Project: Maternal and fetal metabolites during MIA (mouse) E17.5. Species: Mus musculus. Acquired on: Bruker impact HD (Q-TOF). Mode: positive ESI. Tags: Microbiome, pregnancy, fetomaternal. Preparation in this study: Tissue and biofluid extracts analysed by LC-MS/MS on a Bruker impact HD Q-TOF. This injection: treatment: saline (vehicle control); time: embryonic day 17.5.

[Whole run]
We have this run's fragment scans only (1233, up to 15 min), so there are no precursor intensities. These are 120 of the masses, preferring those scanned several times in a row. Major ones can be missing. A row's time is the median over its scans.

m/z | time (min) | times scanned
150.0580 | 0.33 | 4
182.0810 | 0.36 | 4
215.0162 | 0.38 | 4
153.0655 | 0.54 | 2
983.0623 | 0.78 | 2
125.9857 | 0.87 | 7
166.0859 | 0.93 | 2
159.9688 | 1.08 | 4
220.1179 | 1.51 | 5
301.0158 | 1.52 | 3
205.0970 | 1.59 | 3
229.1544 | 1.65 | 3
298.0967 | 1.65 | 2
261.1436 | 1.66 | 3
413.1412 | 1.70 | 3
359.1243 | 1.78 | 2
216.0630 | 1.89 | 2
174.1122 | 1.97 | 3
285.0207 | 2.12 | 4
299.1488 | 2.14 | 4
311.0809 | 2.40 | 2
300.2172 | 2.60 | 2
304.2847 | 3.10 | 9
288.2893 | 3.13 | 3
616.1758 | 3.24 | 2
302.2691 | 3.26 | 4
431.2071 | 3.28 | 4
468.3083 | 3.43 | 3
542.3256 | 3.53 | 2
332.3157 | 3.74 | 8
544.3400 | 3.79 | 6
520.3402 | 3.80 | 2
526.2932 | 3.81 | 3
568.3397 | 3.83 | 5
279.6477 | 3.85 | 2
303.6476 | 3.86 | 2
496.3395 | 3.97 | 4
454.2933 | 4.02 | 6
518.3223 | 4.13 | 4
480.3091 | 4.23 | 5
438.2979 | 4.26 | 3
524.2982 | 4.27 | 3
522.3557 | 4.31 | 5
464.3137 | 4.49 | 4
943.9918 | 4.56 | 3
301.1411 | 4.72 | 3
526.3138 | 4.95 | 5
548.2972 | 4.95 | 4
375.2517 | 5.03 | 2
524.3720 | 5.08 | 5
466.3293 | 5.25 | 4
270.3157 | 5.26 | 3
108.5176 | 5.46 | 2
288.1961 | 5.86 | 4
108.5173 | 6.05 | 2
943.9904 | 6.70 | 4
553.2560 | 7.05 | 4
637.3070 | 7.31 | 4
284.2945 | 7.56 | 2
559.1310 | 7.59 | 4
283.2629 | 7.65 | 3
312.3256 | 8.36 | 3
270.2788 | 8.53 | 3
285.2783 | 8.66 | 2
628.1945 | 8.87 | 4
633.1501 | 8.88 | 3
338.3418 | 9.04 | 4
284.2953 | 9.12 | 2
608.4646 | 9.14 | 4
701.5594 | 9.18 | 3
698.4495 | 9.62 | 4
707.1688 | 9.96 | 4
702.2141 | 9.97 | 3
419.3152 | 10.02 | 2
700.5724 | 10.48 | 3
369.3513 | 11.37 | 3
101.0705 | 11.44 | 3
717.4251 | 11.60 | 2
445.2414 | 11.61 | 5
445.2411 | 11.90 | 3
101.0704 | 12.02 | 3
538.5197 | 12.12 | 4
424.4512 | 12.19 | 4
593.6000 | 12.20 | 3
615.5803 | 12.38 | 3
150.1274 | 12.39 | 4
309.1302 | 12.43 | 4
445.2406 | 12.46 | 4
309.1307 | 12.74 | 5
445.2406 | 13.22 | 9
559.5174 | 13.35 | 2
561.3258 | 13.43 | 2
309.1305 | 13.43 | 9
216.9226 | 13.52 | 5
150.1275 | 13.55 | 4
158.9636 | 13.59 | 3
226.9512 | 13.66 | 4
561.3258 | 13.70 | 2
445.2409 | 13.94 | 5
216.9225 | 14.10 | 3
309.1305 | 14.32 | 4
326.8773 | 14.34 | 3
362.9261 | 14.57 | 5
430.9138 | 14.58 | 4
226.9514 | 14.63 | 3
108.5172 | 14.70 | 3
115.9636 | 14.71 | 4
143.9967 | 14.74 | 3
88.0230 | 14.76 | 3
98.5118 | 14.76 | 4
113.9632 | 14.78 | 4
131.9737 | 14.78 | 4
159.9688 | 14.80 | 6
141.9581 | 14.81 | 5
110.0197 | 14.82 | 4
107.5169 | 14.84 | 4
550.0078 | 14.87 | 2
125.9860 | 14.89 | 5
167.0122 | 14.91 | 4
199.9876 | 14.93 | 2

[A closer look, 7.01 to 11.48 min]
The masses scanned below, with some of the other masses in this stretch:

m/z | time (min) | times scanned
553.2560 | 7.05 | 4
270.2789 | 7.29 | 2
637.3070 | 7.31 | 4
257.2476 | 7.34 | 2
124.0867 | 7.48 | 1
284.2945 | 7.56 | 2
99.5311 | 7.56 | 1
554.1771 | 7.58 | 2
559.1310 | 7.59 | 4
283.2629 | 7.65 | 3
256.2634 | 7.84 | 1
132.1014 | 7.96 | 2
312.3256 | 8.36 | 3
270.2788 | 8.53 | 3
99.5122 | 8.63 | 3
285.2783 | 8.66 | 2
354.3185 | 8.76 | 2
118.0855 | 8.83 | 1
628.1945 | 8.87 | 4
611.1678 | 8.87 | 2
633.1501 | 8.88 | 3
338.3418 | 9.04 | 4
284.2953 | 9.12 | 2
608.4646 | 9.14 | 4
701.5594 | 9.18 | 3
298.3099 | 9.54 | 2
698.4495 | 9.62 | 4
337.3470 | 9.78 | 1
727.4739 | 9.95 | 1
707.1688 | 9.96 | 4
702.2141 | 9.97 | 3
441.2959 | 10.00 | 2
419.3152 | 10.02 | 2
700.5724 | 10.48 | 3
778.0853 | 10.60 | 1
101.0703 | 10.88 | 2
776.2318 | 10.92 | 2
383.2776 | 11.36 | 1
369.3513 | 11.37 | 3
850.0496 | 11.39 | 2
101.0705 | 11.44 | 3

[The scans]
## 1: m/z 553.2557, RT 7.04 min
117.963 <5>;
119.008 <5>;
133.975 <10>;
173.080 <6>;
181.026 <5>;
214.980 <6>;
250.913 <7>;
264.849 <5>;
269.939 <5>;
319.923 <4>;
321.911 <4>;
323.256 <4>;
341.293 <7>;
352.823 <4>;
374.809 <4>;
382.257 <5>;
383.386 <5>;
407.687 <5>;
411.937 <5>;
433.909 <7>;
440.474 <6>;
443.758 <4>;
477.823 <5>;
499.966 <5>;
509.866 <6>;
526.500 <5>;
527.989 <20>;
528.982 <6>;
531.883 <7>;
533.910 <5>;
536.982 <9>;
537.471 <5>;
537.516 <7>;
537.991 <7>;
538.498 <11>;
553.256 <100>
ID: Tentative composition C26H43NaO9P+. This ion alone may not settle the call.

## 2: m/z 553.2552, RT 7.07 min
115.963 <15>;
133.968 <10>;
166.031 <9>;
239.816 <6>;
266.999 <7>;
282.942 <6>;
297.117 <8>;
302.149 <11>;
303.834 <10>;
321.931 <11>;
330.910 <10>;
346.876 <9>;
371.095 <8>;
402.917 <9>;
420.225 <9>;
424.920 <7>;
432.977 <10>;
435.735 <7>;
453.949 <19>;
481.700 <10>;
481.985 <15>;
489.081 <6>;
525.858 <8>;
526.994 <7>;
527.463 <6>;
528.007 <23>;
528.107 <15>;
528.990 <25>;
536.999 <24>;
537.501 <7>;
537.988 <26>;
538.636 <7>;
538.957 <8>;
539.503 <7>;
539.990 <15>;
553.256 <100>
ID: Tentative composition C26H43NaO9P+. This ion alone may not settle the call. Much of the strong signal is not assigned to this ion.

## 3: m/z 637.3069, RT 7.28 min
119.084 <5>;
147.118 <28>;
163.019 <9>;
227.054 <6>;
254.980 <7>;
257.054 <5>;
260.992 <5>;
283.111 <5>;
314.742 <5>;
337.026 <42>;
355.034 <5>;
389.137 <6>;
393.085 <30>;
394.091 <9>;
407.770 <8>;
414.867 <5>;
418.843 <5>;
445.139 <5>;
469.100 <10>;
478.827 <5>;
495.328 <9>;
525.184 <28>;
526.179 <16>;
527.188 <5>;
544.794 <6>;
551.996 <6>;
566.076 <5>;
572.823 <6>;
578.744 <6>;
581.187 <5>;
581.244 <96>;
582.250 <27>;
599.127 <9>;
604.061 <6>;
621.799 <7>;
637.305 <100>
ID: Losses from the precursor: C4H8 to 581.244. By mass alone: 147.118 C11H15+. No confident formula. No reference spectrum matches.

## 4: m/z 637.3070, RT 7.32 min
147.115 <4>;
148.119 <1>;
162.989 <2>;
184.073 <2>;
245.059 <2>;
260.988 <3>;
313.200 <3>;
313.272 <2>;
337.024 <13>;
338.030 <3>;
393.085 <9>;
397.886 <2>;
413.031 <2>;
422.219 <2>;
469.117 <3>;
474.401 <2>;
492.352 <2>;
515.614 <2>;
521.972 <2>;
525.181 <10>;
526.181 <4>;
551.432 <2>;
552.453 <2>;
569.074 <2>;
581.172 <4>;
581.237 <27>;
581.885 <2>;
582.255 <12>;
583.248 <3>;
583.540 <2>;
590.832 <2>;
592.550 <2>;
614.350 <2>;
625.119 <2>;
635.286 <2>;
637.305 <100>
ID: Tentative composition C33H51O8P2+.
Peak assignments:
- 637.305 precursor
- 525.181 C25H35O8P2+
- 469.117 C21H27O8P2+
- 393.085 C15H23O8P2+
- 313.272 C19H37O3+
- 313.200 C17H29O5+
- 260.988 C12H7O3P2+
Candidates for C33H50O8P2 [M+H]+, with the chance of each:
- 0.27 CC(C)(C)c1ccc(OP2(=O)OCC3(CO2)COP(=O)(Oc2ccc(C(C)(C)C)cc2C(C)(C)C)OC3)c(C(C)(C)C)c1
- 0.73 not listed

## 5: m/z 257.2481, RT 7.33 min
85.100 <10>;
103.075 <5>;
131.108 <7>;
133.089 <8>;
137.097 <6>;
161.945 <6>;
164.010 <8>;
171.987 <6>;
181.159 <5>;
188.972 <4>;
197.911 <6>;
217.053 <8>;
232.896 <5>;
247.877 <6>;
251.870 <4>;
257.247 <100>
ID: C16H33O2+; most likely C16H32O2 as [M+H]+. No structure assigned.

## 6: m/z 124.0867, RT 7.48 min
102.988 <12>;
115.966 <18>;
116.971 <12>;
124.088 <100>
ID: C6H10N3+; most likely C6H9N3 as [M+H]+. No structure assigned.

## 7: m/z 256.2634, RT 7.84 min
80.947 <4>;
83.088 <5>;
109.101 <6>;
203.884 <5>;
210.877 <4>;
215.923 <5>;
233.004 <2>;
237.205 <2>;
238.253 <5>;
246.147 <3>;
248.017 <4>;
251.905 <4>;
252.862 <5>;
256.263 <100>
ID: Tentative composition C16H34NO+.

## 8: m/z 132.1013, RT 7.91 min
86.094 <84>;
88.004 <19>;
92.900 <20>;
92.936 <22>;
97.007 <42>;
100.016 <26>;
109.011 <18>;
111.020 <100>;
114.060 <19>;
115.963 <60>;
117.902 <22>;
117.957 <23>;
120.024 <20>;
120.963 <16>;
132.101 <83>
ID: Tentative composition C6H14NO2+. A better scan would help confirm this. Much of the strong signal is not assigned to this ion.

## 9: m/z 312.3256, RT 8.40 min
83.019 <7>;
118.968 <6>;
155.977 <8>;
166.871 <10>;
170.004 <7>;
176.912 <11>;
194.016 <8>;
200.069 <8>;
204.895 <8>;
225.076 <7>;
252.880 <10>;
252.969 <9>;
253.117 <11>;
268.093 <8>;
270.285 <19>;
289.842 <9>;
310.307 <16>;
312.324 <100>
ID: Tentative composition C20H42NO+. A better scan would help confirm this.

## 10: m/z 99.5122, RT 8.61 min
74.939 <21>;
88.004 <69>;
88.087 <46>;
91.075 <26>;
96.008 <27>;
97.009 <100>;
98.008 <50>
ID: No confident formula. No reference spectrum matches.

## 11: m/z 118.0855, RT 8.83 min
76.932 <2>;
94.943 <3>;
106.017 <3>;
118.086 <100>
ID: Tentative composition C5H12NO2+. A better scan would help confirm this.

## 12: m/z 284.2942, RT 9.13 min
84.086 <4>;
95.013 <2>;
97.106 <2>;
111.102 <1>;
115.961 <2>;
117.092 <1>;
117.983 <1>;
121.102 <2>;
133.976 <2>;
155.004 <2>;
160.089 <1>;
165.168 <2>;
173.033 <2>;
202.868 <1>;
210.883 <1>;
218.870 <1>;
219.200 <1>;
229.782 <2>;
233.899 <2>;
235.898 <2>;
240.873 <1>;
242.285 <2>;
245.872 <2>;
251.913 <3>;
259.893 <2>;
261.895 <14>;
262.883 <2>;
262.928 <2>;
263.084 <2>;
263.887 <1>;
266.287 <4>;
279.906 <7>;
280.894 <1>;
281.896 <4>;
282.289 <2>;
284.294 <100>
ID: Tentative composition C18H38NO+.

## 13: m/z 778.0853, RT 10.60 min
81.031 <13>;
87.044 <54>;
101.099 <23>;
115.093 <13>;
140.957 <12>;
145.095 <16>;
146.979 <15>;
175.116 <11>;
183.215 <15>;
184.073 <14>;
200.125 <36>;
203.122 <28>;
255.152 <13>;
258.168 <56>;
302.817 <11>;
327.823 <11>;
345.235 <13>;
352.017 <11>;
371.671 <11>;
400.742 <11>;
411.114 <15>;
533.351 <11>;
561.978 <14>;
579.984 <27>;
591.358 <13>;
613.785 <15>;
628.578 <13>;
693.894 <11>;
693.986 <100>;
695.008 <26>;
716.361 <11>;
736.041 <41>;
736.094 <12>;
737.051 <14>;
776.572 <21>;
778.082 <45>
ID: Losses from the precursor: C3H6 to 736.041. By mass alone: 87.044 C4H7O2+. No confident formula. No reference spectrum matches.

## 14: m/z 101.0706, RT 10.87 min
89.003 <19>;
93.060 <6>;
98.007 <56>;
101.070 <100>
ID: Tentative composition C4H9N2O+.

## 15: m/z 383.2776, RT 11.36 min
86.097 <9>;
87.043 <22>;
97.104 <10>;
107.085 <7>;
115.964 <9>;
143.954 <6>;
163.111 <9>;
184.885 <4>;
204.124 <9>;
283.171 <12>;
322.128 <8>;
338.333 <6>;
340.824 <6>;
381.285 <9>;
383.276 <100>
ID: By mass alone: 87.043 C4H7O2+, 86.097 C5H12N+. No confident formula. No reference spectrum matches.

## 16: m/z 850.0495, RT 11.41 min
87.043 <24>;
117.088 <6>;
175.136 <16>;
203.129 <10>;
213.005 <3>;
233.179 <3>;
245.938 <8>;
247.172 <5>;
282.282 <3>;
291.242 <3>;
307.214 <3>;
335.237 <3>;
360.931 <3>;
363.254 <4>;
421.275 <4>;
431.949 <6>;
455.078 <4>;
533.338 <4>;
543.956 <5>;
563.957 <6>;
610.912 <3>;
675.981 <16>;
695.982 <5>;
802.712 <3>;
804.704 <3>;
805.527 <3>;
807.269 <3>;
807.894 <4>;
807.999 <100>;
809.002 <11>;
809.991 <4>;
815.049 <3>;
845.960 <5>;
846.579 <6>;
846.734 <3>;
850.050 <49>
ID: Losses from the precursor: C3H6 to 807.999. By mass alone: 87.043 C4H7O2+. No confident formula. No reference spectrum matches.

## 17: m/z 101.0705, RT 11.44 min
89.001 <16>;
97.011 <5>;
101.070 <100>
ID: Tentative composition C4H9N2O+.

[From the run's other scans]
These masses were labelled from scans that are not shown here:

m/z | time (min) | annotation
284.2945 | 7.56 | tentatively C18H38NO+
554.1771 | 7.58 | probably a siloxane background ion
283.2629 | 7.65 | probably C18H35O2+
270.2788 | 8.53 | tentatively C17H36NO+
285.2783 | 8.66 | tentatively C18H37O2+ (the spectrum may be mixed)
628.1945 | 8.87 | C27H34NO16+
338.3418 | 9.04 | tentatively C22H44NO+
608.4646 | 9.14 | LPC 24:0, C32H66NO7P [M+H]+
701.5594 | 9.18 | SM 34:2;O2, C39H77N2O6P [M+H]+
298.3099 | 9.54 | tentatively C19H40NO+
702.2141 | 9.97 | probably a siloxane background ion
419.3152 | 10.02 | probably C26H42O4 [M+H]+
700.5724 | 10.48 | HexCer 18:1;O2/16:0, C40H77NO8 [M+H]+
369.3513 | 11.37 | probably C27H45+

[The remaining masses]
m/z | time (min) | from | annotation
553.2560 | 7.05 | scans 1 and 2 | tentatively C26H43NaO9P+
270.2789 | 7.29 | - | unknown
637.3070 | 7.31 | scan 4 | tentatively C33H51O8P2+
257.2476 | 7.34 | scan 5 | probably C16H32O2 [M+H]+
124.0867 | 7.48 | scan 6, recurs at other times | probably C6H9N3 [M+H]+ (perhaps background, or a peak's tail)
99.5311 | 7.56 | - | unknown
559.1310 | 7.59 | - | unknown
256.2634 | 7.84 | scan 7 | tentatively C16H34NO+
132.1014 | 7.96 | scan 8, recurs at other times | tentatively C6H14NO2+ (the spectrum may be mixed) (perhaps background, or a peak's tail)
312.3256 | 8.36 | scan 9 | tentatively C20H42NO+
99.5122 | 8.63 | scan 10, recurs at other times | unknown (perhaps background, or a peak's tail)
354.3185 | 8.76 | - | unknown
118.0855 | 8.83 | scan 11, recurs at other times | tentatively C5H12NO2+ (perhaps background, or a peak's tail)
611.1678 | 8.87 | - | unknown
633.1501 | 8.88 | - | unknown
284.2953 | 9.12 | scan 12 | tentatively C18H38NO+
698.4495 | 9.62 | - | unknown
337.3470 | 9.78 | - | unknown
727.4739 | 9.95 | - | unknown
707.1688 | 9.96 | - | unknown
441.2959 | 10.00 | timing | probably [M+Na]+ of the molecule that gives 419.3152 (C26H42O4)
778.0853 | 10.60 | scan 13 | unknown
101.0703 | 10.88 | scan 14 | tentatively C4H9N2O+
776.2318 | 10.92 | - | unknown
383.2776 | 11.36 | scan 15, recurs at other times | unknown (perhaps background, or a peak's tail)
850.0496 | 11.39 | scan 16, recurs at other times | unknown (perhaps background, or a peak's tail)
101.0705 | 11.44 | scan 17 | tentatively C4H9N2O+

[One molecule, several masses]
- At 10.02 min, 2 masses probably come from one molecule, C26H42O4: 419.3152 [M+H]+ and 441.2959 [M+Na]+.